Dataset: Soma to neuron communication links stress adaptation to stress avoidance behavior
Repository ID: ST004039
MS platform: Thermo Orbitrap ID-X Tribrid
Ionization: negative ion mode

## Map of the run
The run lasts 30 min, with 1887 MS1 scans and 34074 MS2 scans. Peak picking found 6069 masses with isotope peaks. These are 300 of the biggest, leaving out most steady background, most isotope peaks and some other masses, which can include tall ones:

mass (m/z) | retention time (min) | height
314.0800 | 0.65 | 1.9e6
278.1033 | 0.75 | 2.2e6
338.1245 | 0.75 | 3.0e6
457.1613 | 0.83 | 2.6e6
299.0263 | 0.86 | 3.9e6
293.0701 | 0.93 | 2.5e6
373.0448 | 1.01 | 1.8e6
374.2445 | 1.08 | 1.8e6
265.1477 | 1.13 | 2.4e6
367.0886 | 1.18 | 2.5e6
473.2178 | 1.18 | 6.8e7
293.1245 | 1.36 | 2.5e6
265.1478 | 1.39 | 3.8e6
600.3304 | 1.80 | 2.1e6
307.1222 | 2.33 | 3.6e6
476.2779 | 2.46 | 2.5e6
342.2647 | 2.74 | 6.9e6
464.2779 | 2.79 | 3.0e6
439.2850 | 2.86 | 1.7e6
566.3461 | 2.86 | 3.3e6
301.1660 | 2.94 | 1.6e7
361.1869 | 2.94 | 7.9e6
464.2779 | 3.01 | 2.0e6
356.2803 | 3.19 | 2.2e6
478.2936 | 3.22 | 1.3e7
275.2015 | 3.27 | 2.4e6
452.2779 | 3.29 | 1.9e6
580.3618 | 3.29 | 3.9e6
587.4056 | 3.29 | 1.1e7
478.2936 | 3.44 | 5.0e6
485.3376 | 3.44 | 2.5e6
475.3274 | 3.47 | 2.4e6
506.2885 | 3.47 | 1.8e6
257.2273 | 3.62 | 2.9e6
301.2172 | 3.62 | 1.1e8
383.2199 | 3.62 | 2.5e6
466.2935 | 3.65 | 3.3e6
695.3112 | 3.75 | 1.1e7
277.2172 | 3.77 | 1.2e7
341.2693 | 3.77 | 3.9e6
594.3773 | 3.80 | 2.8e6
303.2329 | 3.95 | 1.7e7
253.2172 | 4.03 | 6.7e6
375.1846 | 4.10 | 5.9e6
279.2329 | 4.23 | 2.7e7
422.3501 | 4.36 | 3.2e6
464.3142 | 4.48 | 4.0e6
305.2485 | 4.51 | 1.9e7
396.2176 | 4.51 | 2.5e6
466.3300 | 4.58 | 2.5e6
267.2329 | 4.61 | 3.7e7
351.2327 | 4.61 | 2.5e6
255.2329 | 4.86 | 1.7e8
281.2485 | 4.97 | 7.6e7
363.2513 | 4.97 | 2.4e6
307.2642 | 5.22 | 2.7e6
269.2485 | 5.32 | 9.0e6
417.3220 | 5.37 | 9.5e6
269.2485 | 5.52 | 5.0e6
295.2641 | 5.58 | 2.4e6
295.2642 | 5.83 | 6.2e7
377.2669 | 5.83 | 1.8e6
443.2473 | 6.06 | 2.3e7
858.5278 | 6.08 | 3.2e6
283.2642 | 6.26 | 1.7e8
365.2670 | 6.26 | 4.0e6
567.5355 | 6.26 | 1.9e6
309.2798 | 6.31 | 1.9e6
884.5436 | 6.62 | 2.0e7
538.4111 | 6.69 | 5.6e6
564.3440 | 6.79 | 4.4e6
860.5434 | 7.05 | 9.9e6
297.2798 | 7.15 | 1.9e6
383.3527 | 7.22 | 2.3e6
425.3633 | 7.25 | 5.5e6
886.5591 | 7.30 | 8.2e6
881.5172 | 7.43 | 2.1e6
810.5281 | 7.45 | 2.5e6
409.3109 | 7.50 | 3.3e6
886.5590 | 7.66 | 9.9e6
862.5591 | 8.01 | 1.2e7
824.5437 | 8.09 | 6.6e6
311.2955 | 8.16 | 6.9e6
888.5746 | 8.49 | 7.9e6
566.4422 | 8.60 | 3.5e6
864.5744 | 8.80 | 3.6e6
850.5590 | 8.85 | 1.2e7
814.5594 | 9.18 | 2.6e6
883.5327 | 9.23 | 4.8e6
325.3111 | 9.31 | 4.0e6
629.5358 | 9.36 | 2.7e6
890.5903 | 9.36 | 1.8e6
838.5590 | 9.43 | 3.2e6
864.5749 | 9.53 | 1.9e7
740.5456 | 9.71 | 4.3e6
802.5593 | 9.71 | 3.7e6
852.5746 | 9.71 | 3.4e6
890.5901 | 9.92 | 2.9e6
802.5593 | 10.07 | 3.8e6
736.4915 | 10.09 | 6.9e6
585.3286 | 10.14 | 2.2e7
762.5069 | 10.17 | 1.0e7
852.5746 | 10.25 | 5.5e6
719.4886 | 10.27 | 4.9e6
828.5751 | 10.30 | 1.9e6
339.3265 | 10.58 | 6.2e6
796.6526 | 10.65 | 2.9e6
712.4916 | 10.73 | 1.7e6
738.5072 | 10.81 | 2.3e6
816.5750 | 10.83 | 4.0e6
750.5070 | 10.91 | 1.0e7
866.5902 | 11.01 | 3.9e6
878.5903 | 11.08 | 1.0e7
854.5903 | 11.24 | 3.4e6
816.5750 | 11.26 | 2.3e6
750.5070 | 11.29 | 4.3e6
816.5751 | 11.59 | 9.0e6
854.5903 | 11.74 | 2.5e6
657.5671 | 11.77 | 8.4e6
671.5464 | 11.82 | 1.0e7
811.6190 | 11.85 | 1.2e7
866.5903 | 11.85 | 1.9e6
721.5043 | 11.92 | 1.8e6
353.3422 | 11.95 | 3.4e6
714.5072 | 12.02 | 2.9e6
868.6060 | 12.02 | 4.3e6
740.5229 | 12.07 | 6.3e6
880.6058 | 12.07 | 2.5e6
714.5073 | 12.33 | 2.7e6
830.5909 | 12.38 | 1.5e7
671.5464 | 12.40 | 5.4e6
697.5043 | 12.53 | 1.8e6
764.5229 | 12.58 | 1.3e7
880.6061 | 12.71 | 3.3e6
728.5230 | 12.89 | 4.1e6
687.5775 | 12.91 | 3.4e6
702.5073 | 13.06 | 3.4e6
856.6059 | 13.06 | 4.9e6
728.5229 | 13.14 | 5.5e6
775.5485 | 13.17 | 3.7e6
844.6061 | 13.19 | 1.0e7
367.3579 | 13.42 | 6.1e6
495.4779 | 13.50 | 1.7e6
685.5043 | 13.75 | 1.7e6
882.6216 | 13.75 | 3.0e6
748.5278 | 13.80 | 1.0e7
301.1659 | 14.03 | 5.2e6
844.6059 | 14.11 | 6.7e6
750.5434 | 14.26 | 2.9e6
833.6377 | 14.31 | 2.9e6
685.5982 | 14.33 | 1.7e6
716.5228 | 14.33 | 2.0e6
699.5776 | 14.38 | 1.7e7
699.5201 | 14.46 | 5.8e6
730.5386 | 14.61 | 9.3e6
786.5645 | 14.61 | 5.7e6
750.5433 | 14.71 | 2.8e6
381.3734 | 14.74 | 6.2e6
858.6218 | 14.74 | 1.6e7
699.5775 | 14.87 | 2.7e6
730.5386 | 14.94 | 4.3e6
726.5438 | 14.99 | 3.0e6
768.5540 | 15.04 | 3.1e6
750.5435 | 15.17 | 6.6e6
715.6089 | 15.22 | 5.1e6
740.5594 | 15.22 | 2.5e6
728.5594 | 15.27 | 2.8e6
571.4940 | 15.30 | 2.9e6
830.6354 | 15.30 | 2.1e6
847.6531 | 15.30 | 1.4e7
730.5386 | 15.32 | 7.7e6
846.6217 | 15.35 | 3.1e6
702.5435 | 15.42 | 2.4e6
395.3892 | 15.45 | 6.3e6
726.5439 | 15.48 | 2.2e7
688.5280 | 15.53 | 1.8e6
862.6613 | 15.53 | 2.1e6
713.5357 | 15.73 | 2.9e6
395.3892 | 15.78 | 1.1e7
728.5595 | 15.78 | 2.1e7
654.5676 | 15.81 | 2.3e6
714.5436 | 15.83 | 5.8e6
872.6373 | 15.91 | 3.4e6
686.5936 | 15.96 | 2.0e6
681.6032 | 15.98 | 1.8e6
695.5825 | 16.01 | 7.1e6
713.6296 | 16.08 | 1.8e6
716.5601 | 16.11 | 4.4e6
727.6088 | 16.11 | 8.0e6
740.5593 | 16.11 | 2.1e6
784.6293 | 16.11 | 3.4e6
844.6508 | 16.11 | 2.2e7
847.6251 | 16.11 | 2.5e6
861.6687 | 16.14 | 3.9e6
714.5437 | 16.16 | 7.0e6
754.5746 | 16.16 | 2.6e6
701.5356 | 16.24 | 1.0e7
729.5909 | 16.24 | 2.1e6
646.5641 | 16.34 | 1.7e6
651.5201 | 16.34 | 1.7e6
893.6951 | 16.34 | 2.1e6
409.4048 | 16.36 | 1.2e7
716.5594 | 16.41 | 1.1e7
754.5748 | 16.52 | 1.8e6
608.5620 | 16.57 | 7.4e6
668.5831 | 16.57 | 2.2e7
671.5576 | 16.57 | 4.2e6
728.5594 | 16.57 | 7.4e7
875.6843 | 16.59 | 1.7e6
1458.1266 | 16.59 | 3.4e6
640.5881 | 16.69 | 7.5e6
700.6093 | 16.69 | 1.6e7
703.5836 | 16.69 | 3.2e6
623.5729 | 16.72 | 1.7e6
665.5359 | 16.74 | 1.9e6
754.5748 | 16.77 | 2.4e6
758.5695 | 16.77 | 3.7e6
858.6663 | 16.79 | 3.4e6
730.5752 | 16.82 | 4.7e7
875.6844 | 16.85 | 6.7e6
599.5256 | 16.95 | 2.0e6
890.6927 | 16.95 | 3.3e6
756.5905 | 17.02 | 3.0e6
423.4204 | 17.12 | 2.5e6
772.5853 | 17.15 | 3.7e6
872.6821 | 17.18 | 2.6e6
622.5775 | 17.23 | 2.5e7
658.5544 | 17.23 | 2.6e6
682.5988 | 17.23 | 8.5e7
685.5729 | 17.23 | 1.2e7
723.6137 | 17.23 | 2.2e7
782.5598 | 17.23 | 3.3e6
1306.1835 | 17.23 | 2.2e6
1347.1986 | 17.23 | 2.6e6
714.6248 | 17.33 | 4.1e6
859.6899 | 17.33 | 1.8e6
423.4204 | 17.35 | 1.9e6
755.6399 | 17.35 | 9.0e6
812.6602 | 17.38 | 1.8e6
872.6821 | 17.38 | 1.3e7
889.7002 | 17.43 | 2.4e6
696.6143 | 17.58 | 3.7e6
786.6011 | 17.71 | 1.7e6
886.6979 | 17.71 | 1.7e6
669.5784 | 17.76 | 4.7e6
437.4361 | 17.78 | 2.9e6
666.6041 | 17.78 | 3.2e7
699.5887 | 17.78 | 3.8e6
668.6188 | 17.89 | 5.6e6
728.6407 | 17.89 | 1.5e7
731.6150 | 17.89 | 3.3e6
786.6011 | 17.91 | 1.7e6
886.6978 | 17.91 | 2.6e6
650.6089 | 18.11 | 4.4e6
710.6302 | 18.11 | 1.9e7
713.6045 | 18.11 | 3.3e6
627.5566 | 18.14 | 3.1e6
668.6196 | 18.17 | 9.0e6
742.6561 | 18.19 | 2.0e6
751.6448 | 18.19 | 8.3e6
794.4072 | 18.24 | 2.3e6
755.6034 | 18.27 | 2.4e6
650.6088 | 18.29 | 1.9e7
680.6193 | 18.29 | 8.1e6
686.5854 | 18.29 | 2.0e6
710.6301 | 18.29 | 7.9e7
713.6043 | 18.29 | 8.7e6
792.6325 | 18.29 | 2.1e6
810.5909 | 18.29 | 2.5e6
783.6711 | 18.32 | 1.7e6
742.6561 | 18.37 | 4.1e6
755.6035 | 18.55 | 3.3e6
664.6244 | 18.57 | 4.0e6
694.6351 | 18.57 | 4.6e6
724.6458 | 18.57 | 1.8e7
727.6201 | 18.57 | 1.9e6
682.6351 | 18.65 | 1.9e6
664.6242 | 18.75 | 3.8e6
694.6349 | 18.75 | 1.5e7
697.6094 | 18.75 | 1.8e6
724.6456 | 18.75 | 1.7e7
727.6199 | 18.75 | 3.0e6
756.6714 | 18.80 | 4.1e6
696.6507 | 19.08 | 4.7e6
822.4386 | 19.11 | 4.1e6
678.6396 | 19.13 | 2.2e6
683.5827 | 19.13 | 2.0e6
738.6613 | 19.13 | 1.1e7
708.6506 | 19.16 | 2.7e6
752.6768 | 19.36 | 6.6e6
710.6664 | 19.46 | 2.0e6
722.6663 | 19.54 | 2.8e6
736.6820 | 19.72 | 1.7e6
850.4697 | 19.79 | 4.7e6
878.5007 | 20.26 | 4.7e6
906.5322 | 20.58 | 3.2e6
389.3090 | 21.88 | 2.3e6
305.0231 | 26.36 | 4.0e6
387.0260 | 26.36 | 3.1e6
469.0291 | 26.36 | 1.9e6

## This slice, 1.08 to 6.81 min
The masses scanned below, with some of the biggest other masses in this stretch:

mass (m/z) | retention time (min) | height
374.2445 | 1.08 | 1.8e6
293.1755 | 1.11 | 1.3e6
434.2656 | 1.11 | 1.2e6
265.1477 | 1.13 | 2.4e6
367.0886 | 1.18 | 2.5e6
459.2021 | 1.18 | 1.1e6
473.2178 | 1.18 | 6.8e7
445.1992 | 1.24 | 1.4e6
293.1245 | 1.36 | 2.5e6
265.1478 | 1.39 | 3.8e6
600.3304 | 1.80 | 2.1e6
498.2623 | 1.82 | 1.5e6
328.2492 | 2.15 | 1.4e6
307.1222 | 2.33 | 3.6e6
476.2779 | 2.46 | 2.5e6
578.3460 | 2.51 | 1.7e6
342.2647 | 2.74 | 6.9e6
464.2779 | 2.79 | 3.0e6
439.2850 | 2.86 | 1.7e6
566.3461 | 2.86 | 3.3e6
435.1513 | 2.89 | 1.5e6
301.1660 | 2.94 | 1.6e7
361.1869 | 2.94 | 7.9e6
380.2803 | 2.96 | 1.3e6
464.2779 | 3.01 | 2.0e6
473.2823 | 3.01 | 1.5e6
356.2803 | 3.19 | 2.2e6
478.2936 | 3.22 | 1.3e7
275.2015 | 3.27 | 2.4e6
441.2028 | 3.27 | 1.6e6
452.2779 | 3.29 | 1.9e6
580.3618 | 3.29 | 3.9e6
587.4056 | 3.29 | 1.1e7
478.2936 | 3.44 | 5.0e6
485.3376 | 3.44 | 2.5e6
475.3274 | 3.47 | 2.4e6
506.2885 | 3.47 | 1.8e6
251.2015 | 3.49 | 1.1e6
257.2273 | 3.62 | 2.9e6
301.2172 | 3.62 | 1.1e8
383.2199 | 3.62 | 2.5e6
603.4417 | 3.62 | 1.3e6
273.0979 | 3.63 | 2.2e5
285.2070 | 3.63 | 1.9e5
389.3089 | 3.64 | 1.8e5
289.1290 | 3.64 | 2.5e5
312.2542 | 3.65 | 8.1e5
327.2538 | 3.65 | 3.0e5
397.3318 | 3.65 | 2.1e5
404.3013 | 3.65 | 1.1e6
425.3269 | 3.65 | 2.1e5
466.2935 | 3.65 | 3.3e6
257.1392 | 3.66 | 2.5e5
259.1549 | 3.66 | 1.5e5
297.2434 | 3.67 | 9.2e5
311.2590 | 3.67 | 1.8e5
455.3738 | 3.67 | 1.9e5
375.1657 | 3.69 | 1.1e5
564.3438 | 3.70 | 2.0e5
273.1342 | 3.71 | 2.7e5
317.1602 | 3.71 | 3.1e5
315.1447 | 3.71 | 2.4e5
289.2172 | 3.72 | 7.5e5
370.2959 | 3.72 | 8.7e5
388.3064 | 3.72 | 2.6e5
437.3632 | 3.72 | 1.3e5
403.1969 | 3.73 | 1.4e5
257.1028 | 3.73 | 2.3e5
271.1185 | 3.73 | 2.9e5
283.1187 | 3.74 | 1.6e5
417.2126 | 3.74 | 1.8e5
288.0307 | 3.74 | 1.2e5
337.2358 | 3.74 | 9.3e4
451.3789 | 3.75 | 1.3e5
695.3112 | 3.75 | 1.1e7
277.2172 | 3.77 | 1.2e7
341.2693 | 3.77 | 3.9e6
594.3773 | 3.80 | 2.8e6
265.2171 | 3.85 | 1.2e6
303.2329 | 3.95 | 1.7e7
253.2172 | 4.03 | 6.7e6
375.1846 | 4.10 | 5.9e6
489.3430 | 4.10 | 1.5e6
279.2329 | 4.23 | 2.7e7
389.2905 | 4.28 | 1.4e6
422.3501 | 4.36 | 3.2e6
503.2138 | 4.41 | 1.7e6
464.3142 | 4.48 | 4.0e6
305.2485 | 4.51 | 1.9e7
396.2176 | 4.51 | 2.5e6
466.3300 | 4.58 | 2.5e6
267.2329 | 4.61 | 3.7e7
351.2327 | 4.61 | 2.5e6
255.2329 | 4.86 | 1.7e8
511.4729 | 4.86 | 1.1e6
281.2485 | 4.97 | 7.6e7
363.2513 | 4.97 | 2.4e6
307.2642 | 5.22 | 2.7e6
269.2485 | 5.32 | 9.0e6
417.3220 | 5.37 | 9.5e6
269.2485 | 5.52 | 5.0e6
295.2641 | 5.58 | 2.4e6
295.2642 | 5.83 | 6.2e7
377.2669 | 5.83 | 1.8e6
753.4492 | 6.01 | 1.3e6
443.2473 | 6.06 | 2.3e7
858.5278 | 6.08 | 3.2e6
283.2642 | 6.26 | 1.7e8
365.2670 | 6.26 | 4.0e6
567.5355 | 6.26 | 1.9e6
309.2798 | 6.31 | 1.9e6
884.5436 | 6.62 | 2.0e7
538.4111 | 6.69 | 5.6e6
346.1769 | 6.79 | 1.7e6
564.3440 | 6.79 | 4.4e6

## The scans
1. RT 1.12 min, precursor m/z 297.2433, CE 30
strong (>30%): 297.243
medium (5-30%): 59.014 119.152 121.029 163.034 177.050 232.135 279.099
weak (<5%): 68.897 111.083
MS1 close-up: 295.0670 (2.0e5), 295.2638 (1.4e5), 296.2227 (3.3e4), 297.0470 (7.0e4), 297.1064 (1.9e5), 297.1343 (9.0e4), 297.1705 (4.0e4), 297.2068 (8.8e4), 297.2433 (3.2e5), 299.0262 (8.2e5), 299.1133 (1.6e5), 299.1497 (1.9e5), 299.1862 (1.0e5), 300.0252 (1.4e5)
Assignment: Ion formula C18H33O3-; adduct and structure open. A better scan would help confirm this. The spectrum may be mixed.

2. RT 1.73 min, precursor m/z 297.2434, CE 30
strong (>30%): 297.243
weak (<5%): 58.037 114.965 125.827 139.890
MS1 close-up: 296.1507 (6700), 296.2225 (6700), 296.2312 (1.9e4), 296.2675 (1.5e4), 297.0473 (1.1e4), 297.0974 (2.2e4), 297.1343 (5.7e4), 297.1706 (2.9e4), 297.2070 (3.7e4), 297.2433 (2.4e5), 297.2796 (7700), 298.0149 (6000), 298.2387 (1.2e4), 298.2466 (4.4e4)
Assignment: Tentative composition C18H33O3-. A better scan would help confirm this.

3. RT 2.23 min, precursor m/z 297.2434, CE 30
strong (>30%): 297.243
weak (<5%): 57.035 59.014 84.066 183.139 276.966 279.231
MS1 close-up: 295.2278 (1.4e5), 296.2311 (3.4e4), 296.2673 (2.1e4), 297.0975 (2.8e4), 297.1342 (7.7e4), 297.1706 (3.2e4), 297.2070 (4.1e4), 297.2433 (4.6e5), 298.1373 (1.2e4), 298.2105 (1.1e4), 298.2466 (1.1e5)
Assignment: Ion formula C18H33O3-; adduct and structure open.
Fragment ions: m/z 297.243 C18H33O3- (precursor) | m/z 183.139 C11H19O2- | m/z 59.014 C2H3O2- | m/z 57.035 C3H5O-

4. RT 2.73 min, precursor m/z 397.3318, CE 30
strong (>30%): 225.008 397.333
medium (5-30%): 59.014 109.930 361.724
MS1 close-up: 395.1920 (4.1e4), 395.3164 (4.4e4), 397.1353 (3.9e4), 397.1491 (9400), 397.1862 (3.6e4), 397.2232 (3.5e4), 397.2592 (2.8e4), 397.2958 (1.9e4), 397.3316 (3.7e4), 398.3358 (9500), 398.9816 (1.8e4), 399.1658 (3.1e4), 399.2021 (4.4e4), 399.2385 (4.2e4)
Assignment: Tentative composition C24H45O4-. Some main peaks are unassigned, so the spectrum may be mixed. The spectrum may be mixed.

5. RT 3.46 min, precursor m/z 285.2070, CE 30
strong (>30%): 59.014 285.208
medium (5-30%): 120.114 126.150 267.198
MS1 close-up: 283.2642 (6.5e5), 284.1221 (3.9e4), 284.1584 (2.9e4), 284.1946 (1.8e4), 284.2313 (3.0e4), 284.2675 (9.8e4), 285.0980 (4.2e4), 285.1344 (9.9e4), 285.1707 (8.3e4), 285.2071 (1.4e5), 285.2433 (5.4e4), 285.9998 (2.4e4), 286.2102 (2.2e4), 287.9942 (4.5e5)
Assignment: Ion C16H29O4-, likely [M-H]- of C16H30O4; structure open. The spectrum may be mixed.

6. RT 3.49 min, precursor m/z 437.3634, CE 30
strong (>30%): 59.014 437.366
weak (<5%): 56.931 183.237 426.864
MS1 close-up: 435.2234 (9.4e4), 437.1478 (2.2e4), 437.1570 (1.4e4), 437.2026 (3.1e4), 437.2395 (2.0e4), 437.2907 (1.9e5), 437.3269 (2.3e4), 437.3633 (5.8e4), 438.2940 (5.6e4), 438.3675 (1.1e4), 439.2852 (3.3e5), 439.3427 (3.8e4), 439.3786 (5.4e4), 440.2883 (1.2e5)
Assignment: Tentative composition C27H49O4-. The spectrum may be mixed.
Fragment ions: m/z 437.366 C27H49O4- (precursor) | m/z 59.014 C2H3O2-

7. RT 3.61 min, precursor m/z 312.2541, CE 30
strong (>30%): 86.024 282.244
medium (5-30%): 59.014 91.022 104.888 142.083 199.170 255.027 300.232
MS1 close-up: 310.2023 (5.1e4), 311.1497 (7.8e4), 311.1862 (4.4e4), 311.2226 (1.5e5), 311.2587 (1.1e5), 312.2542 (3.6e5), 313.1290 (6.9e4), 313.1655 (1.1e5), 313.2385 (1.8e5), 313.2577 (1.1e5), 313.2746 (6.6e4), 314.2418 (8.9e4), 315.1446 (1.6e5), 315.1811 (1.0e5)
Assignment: Ion formula C18H34NO3-; adduct and structure open.
Fragment ions: m/z 282.244 C17H32NO2- (loss of CH2O) | m/z 199.170 C12H23O2- | m/z 86.024 C3H4NO2- | m/z 59.014 C2H3O2-

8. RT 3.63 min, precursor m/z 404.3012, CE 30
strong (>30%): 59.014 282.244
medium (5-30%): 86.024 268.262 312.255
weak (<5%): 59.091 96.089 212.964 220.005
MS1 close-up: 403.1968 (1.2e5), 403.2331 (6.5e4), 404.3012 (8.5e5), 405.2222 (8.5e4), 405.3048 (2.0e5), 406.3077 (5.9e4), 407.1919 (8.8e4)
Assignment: Tentative composition C21H42NO6-. A better scan would help confirm this.
Fragment ions: m/z 312.255 C18H34NO3- (loss of C3H8O3) | m/z 282.244 C17H32NO2- | m/z 86.024 C3H4NO2- | m/z 59.014 C2H3O2-

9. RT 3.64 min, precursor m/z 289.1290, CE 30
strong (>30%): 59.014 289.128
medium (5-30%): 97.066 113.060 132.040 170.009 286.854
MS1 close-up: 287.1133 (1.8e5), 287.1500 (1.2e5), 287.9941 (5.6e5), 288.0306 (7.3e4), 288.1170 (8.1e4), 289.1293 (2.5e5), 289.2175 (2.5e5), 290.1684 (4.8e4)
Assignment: Ion formula C13H21O7-; adduct and structure open.
Fragment ions: m/z 289.128 C13H21O7- (precursor) | m/z 113.060 C6H9O2- | m/z 97.066 C6H9O- | m/z 59.014 C2H3O2-

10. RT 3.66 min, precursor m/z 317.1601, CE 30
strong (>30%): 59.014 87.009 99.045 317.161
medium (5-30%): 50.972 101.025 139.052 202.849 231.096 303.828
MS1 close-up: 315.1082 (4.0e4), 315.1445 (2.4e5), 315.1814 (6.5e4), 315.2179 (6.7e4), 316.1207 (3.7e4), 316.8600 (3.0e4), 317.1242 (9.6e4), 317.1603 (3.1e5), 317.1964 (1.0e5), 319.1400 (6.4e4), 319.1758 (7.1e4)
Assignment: Ion formula C15H25O7-; adduct and structure open.
Fragment ions: m/z 317.161 C15H25O7- (precursor) | m/z 101.025 C4H5O3- | m/z 99.045 C5H7O2- | m/z 87.009 C3H3O3- | m/z 59.014 C2H3O2-

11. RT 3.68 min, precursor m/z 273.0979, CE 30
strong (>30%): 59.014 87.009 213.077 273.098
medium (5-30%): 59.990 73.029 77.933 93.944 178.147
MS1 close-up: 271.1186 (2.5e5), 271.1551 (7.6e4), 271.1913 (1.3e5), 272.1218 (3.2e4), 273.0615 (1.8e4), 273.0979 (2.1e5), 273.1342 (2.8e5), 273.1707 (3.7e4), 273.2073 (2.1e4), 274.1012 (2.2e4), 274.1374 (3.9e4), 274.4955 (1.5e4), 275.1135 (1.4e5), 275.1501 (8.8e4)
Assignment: Ion formula C12H17O7-; adduct and structure open.
Fragment ions: m/z 273.098 C12H17O7- (precursor) | m/z 213.077 C10H13O5- (loss of C2H4O2) | m/z 87.009 C3H3O3- | m/z 73.029 C3H5O2- | m/z 59.014 C2H3O2-

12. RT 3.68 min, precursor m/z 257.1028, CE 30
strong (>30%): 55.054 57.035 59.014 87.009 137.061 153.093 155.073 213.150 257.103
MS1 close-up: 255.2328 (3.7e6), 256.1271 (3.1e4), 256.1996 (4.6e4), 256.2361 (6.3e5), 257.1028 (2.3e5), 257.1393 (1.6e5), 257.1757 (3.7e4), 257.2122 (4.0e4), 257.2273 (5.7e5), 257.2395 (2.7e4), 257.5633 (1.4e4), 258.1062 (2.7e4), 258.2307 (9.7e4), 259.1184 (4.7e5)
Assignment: Ion formula C12H17O6-; adduct and structure open.
Fragment ions: m/z 257.103 C12H17O6- (precursor) | m/z 153.093 C9H13O2- | m/z 137.061 C8H9O2- | m/z 87.009 C3H3O3- | m/z 59.014 C2H3O2- | m/z 57.035 C3H5O-

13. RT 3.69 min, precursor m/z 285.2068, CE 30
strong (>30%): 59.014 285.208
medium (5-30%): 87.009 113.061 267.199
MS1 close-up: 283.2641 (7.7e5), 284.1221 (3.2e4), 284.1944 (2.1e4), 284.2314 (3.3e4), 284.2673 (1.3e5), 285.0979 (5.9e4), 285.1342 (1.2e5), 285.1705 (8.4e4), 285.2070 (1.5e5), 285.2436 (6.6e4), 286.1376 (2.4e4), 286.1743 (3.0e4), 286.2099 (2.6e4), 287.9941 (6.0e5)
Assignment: Ion formula C16H29O4-; adduct and structure open.
Fragment ions: m/z 285.208 C16H29O4- (precursor) | m/z 113.061 C6H9O2- | m/z 87.009 C3H3O3- | m/z 59.014 C2H3O2-

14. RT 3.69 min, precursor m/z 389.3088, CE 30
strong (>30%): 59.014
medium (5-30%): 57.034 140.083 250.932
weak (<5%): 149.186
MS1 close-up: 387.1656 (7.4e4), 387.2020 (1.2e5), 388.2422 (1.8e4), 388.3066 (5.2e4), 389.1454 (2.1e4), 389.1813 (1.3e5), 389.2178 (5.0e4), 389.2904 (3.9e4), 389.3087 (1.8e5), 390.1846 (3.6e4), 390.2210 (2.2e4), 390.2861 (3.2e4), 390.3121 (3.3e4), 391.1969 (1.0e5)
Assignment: Ion formula C21H42NO5-; adduct and structure open. The selected precursor is its M+1 isotope peak. The spectrum may be mixed.

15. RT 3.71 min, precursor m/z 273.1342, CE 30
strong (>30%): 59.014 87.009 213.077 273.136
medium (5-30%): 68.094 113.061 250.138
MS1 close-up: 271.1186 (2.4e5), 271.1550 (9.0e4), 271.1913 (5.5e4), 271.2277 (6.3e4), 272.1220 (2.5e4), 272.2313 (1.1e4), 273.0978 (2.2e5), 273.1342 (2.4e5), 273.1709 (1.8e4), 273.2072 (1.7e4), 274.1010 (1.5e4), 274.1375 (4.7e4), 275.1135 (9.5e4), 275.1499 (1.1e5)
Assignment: Ion formula C13H21O6-; adduct and structure open.
Fragment ions: m/z 273.136 C13H21O6- (precursor) | m/z 213.077 C10H13O5- (loss of C3H8O) | m/z 113.061 C6H9O2- | m/z 87.009 C3H3O3- | m/z 59.014 C2H3O2-

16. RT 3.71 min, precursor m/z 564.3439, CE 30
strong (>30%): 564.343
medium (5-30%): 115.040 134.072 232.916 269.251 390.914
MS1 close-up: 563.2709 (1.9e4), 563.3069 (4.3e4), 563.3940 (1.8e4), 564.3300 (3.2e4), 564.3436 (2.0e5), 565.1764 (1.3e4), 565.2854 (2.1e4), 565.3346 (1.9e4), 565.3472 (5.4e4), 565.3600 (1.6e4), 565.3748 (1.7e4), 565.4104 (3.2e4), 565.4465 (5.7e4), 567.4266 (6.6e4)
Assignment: Candidate ion formulas, none certain: C33H46N3O5-, score 0.25.

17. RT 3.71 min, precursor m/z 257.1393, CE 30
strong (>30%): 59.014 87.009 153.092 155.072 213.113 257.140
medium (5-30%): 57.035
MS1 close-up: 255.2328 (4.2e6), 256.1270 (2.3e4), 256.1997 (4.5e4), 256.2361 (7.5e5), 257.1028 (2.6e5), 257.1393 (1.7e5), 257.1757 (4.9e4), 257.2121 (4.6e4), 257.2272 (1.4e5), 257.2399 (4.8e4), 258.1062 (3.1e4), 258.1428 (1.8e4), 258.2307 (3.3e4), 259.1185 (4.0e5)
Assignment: Ion formula C13H21O5-; adduct and structure open.
Fragment ions: m/z 257.140 C13H21O5- (precursor) | m/z 213.113 C11H17O4- (loss of C2H4O) | m/z 155.072 C8H11O3- | m/z 153.092 C9H13O2- | m/z 87.009 C3H3O3- | m/z 59.014 C2H3O2- | m/z 57.035 C3H5O-

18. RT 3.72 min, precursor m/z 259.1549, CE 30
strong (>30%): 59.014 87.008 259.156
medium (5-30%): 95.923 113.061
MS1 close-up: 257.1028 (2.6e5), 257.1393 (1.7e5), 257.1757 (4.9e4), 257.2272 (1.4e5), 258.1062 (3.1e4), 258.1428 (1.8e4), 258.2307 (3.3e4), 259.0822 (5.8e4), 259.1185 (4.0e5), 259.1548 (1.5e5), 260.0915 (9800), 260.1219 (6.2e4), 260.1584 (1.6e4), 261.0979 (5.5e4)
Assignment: Ion formula C13H23O5-; adduct and structure open.
Fragment ions: m/z 259.156 C13H23O5- (precursor) | m/z 113.061 C6H9O2- | m/z 87.008 C3H3O3- | m/z 59.014 C2H3O2-

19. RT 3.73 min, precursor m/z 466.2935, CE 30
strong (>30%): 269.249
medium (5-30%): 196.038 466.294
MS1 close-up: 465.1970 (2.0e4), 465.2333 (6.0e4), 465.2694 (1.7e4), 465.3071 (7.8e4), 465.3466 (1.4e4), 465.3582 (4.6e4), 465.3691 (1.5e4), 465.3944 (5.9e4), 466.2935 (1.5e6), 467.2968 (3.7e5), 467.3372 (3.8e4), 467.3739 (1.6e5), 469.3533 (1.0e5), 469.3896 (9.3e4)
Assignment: Level 3: LPE 17:0 | C22H46NO7P | [M-H]-.
Fragment ions: m/z 466.294 C22H45NO7P- (precursor) | m/z 269.249 C17H33O2- | m/z 196.038 C5H11NO5P-

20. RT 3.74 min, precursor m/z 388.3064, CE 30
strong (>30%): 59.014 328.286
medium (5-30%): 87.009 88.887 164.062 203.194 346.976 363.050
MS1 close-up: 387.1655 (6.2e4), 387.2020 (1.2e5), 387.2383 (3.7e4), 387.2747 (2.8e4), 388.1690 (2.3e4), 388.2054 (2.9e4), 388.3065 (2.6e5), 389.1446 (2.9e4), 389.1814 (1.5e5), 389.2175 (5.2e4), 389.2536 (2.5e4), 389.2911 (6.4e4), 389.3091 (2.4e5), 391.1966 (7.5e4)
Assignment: Losses from the precursor: C2H4O2 to 328.286.

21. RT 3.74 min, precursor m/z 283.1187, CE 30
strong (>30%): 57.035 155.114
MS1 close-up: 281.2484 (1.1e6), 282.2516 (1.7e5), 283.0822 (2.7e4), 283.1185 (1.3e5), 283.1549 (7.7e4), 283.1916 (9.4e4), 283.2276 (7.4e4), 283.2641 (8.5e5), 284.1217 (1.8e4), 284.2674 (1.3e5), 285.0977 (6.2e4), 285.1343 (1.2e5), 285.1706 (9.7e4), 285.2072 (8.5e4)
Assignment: Tentative composition C14H19O6-. A better scan would help confirm this. The spectrum may be mixed.

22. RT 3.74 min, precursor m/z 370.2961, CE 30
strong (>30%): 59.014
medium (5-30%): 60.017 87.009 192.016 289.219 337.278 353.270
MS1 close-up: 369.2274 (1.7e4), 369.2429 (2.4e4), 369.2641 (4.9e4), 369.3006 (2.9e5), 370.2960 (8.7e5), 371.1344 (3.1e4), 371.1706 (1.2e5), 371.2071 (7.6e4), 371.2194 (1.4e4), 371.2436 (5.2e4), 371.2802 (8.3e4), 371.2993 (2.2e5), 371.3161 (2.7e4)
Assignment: Ion formula C21H40NO4-; adduct and structure open.
Fragment ions: m/z 353.270 C21H37O4- (loss of NH3) | m/z 87.009 C3H3O3- | m/z 59.014 C2H3O2-

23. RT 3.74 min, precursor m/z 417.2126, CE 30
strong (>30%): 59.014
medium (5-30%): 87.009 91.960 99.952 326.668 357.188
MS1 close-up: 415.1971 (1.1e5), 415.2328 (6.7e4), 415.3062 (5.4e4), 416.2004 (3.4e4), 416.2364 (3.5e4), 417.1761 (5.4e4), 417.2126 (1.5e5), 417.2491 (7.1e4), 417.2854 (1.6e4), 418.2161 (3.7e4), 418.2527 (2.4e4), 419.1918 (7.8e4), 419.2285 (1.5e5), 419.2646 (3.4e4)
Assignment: Ion formula C20H33O9-; adduct and structure open. A better scan would help confirm this.
Fragment ions: m/z 87.009 C3H3O3- | m/z 59.014 C2H3O2-

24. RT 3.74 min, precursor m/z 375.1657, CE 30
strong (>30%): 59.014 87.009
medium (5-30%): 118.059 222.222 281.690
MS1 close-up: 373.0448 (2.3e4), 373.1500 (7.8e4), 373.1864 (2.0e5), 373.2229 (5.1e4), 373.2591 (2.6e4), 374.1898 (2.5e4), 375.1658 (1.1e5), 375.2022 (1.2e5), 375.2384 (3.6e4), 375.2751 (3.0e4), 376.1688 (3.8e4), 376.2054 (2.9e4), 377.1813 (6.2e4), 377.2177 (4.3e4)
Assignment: Tentative composition C17H27O9-. The spectrum may be mixed.
Fragment ions: m/z 87.009 C3H3O3- | m/z 59.014 C2H3O2-

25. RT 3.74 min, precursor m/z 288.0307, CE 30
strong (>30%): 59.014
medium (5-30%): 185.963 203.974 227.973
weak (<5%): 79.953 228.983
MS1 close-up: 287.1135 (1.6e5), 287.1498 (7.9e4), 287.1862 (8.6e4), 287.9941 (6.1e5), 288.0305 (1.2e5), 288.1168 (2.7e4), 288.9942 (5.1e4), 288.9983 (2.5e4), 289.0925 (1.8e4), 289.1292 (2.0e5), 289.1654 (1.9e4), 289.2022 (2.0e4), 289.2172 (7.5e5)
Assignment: Candidate ion formulas, none certain: C11H12Cl2N3O2-, score 0.69. The first would be C11H13Cl2N3O2 as [M-H]-. Assuming C11H12Cl2N3O2-: assigned ions: 228.983 C10H7Cl2O2-, 227.973 C8H4Cl2N3O-, 203.974 C6H4Cl2N3O-, 185.963 C6H2Cl2N3-, 59.014 C2H3O2-. The spectrum may be mixed.

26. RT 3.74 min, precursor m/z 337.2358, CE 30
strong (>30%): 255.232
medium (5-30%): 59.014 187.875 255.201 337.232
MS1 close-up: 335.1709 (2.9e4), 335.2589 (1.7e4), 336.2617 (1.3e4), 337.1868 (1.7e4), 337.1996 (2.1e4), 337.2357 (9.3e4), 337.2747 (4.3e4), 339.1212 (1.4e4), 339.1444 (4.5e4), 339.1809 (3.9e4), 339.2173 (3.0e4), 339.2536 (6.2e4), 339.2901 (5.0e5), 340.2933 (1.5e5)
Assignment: Tentative composition C18H34NaO4-. Another ion of the same compound would help confirm this.
Fragment ions: m/z 337.232 C18H34NaO4- (precursor) | m/z 255.232 C16H31O2- (loss of C2H3NaO2) | m/z 59.014 C2H3O2-

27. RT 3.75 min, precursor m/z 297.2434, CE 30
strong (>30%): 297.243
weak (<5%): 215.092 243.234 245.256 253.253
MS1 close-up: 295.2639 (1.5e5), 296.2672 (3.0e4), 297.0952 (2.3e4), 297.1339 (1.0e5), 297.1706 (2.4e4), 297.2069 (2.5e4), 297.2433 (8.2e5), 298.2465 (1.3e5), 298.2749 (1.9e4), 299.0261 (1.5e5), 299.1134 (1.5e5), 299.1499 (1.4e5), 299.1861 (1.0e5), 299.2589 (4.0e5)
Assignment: Ion C18H33O3-, likely [M-H]- of C18H34O3; structure open.

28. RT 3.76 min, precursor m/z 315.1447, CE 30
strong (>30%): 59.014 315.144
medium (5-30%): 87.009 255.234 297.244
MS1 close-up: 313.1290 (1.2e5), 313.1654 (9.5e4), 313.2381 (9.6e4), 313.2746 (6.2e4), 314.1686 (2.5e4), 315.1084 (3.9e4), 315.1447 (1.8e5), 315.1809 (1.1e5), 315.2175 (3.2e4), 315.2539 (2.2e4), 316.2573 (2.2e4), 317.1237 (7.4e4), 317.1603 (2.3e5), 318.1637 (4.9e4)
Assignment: Tentative composition C15H23O7-. A better scan would help confirm this. The spectrum may be mixed.
Fragment ions: m/z 315.144 C15H23O7- (precursor) | m/z 87.009 C3H3O3- | m/z 59.014 C2H3O2-

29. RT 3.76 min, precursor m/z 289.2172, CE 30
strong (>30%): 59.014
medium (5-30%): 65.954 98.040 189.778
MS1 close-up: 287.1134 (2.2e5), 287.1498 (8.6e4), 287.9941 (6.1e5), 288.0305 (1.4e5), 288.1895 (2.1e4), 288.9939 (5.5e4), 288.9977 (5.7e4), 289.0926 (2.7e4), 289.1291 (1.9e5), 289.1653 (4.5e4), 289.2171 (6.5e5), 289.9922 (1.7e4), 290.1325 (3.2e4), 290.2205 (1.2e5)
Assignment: Tentative composition C19H29O2-. A better scan would help confirm this.
Fragment ions: m/z 59.014 C2H3O2-

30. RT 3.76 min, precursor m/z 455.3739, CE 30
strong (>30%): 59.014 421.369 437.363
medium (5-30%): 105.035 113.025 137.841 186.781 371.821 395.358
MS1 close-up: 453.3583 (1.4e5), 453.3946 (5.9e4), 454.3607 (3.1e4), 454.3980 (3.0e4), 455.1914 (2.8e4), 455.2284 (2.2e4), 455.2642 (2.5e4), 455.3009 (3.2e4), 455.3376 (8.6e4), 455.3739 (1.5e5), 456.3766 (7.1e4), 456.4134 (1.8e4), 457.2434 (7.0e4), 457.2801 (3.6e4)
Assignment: Ion C27H51O5-, likely [M-H]- of C27H52O5; structure open. The spectrum may be mixed.
Fragment ions: m/z 437.363 C27H49O4- (loss of H2O) | m/z 113.025 C5H5O3- | m/z 105.035 C7H5O- | m/z 59.014 C2H3O2-

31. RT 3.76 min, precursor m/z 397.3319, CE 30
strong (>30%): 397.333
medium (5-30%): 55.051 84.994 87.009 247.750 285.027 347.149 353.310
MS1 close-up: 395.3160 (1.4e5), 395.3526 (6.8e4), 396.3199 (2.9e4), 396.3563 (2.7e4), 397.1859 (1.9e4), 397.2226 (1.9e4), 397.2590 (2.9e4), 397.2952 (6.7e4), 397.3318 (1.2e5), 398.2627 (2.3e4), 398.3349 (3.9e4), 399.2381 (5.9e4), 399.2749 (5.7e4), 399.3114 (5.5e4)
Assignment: Tentative composition C24H45O4-. The spectrum may be mixed.

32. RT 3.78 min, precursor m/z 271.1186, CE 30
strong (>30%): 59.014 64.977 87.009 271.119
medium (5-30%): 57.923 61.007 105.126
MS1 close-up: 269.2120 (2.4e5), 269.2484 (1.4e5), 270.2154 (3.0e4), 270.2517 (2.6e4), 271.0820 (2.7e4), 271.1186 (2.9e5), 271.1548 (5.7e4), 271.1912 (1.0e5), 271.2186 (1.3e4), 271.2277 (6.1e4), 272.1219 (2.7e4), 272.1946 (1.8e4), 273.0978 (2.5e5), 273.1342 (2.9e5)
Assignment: Ion formula C13H19O6-; adduct and structure open. A better scan would help confirm this.

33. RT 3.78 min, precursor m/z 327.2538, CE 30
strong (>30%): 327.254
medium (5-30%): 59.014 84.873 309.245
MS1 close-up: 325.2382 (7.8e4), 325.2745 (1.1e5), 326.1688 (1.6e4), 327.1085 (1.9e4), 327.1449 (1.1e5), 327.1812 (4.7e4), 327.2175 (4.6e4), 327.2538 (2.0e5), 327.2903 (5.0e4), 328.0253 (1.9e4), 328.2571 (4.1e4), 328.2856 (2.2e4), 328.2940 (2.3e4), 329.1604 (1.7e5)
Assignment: Ion formula C19H35O4-; adduct and structure open. The spectrum may be mixed.

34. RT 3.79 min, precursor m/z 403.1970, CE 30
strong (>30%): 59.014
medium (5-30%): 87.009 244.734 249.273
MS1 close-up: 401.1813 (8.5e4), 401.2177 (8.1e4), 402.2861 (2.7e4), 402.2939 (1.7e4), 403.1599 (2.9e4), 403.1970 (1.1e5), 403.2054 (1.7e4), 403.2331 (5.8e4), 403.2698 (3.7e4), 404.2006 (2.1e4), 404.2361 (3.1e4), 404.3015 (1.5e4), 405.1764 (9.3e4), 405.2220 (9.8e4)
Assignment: Tentative composition C19H31O9-. The spectrum may be mixed.
Fragment ions: m/z 87.009 C3H3O3- | m/z 59.014 C2H3O2-

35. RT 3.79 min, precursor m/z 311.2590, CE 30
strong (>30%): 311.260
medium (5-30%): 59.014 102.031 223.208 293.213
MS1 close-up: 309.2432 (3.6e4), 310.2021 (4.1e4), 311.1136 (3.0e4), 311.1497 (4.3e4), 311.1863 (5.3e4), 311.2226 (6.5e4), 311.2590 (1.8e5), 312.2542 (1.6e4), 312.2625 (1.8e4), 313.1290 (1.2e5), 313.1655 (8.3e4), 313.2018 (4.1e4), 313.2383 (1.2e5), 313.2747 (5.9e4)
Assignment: Ion formula C19H35O3-; adduct and structure open. The spectrum may be mixed.

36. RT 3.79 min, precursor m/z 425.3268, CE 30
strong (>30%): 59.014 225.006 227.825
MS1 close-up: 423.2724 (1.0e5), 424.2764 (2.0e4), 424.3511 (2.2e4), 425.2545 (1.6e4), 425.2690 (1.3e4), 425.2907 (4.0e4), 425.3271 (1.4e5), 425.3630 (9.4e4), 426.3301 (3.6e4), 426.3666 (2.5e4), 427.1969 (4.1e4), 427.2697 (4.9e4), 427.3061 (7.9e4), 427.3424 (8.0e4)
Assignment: Tentative composition C25H45O5-. A better scan would help confirm this. The spectrum may be mixed.

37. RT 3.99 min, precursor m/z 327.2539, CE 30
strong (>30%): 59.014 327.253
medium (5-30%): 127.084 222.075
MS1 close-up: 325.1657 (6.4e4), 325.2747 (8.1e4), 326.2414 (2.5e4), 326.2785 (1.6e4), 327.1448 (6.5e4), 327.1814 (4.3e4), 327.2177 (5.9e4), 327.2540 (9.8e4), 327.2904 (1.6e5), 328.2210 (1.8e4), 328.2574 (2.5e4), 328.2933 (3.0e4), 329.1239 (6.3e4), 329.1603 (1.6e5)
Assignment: Ion formula C19H35O4-; adduct and structure open.
Fragment ions: m/z 327.253 C19H35O4- (precursor) | m/z 59.014 C2H3O2-

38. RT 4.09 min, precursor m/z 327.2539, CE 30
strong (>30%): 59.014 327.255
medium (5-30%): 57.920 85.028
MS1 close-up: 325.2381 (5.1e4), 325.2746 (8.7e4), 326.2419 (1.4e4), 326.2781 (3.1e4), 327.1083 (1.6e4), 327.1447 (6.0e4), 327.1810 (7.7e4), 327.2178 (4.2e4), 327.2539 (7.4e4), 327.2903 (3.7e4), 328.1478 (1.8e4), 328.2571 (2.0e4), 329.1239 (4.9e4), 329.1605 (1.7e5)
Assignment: Ion formula C19H35O4-; adduct and structure open.
Fragment ions: m/z 327.255 C19H35O4- (precursor) | m/z 59.014 C2H3O2-

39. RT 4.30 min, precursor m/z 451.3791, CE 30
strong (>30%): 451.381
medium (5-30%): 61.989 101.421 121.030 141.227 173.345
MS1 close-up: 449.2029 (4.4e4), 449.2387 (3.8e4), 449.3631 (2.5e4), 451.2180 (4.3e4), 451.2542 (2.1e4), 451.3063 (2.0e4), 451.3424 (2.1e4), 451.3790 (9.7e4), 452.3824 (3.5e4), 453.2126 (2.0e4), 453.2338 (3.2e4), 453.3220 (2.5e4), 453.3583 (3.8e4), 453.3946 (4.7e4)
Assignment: Tentative composition C28H51O4-. A better scan would help confirm this. The spectrum may be mixed.

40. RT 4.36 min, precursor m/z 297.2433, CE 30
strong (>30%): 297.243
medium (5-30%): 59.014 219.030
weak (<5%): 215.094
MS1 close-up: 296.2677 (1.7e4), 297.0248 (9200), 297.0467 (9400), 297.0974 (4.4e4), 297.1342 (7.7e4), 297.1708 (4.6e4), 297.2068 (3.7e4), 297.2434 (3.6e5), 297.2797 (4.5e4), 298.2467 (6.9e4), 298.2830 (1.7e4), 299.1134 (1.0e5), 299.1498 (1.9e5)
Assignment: Ion formula C18H33O3-; adduct and structure open.

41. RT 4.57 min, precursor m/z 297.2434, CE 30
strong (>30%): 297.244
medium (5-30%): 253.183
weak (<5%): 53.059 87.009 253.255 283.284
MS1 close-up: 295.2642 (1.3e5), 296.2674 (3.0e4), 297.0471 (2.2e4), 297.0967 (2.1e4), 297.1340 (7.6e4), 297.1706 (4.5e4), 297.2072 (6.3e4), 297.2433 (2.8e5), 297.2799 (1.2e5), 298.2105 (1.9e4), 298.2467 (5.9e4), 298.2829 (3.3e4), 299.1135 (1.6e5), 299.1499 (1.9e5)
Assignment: Tentative composition C18H33O3-. A better scan would help confirm this. The spectrum may be mixed.

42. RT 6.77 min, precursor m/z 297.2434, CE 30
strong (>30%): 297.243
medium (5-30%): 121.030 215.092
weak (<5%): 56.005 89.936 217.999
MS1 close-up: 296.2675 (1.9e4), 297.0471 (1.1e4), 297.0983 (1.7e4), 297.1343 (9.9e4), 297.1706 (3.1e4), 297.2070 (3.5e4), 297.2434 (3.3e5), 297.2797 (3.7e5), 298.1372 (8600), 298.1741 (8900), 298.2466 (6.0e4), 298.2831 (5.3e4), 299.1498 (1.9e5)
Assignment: Tentative composition C18H33O3-. A better scan would help confirm this. The spectrum may be mixed.

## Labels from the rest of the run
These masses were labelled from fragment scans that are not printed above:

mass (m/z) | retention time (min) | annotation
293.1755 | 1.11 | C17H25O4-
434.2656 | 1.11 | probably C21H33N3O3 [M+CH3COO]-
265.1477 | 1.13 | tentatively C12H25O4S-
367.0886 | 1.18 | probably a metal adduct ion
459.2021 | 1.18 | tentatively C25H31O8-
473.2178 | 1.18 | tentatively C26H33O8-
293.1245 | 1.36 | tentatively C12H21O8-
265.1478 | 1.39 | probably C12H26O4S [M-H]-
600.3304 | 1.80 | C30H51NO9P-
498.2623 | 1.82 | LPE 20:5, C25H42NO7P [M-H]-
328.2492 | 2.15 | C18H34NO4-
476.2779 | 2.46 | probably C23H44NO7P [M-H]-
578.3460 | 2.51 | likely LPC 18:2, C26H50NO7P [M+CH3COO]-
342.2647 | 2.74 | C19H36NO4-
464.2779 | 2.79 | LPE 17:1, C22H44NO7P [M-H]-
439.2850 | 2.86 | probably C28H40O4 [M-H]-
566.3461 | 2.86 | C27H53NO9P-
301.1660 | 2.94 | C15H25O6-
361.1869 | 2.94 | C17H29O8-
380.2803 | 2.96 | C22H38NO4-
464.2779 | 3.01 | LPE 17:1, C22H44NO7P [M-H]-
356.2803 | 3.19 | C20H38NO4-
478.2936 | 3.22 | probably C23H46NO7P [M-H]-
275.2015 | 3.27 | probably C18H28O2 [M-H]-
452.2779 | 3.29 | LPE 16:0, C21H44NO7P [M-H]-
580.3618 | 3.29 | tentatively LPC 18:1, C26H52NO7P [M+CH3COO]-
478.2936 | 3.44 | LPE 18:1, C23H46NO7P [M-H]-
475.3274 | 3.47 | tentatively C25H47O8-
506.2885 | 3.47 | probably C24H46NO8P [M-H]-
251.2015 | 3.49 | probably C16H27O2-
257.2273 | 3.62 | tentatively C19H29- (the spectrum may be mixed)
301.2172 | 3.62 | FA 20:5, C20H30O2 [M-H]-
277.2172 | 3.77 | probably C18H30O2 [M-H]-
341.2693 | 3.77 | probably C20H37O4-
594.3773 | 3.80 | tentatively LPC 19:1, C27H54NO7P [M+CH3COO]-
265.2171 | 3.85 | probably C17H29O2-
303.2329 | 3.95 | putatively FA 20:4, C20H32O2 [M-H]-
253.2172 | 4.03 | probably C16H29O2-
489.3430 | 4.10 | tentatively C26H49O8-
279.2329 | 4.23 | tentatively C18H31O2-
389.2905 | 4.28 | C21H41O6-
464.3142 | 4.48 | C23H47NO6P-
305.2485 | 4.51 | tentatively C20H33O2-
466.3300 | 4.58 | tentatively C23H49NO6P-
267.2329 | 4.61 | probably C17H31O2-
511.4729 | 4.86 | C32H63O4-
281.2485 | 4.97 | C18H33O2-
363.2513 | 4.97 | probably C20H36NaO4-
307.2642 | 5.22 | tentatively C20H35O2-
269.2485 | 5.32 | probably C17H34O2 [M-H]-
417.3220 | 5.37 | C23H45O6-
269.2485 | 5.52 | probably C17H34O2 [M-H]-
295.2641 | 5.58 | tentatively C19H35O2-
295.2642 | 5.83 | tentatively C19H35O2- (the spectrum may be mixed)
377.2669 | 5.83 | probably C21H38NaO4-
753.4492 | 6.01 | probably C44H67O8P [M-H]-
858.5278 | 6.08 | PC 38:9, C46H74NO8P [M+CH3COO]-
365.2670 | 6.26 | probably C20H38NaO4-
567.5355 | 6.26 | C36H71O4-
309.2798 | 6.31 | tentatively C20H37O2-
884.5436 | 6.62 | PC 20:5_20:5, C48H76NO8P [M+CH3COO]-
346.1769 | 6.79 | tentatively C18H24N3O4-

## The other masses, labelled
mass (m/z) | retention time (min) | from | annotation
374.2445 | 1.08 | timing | probably [M-H]- of the molecule that gives 434.2656 (C21H33N3O3)
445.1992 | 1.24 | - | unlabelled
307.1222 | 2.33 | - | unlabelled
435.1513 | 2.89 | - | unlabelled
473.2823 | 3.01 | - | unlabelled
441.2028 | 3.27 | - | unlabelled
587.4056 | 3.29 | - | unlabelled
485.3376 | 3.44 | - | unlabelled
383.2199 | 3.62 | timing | probably [M-H+CH3COONa]- of the molecule that gives 301.2172 (FA 20:5)
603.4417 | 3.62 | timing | probably [2M-H]- of the molecule that gives 301.2172 (FA 20:5)
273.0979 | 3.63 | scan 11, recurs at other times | C12H17O7- (perhaps background, or a peak's tail)
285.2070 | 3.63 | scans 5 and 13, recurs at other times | probably C16H30O4 [M-H]- (the spectrum may be mixed) (perhaps background, or a peak's tail)
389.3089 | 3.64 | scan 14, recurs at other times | perhaps an isotope peak of C21H42NO5- (perhaps background, or a peak's tail)
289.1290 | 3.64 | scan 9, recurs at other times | C13H21O7- (perhaps background, or a peak's tail)
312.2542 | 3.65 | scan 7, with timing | C18H34NO3-, probably an in-source fragment of the molecule that gives 404.3013 (tentatively C21H42NO6-)
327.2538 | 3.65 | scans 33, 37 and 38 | probably C19H35O4- (the spectrum may be mixed)
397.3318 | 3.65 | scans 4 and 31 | tentatively C24H45O4- (the spectrum may be mixed)
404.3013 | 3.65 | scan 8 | tentatively C21H42NO6-
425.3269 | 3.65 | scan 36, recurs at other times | tentatively C25H45O5- (the spectrum may be mixed) (perhaps background, or a peak's tail)
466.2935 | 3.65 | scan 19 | LPE 17:0, C22H46NO7P [M-H]-
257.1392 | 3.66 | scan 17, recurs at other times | C13H21O5- (perhaps background, or a peak's tail)
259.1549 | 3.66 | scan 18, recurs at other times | C13H23O5- (perhaps background, or a peak's tail)
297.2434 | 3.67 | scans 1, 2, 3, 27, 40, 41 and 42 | probably C18H34O3 [M-H]-
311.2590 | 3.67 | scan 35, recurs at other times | probably C19H35O3- (the spectrum may be mixed) (perhaps background, or a peak's tail)
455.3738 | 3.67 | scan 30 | probably C27H52O5 [M-H]- (the spectrum may be mixed)
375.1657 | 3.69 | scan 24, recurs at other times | tentatively C17H27O9- (the spectrum may be mixed) (perhaps background, or a peak's tail)
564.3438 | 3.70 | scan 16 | unlabelled
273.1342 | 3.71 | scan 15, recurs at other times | C13H21O6- (perhaps background, or a peak's tail)
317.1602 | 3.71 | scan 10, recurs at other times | C15H25O7- (perhaps background, or a peak's tail)
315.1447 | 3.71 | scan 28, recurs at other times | tentatively C15H23O7- (the spectrum may be mixed) (perhaps background, or a peak's tail)
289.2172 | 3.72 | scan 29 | tentatively C19H29O2-
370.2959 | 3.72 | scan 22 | C21H40NO4-
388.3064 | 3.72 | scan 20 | unlabelled
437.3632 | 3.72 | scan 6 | tentatively C27H49O4- (the spectrum may be mixed)
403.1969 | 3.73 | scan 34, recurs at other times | tentatively C19H31O9- (the spectrum may be mixed) (perhaps background, or a peak's tail)
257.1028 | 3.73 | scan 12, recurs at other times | C12H17O6- (perhaps background, or a peak's tail)
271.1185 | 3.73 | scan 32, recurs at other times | probably C13H19O6- (perhaps background, or a peak's tail)
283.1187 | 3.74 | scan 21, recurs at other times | tentatively C14H19O6- (the spectrum may be mixed) (perhaps background, or a peak's tail)
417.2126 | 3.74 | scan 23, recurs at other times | probably C20H33O9- (perhaps background, or a peak's tail)
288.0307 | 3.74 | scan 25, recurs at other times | unlabelled (perhaps background, or a peak's tail)
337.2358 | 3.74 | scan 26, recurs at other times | tentatively C18H34NaO4- (perhaps background, or a peak's tail)
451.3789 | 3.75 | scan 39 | tentatively C28H51O4- (the spectrum may be mixed)
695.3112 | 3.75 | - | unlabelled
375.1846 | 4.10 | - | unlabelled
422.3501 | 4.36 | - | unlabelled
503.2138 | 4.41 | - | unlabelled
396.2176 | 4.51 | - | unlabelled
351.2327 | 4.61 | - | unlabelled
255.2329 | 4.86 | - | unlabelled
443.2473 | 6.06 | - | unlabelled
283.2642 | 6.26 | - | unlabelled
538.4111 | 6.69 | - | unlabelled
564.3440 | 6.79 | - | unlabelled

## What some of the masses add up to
- At 1.11 min, 2 masses probably come from one molecule, C21H33N3O3: 434.2656 [M+CH3COO]- and 374.2445 [M-H]-.
- At 3.62 min, 3 masses probably come from one molecule, FA 20:5 (C20H30O2): 301.2172 [M-H]-, 383.2199 [M-H+CH3COONa]- and 603.4417 [2M-H]-.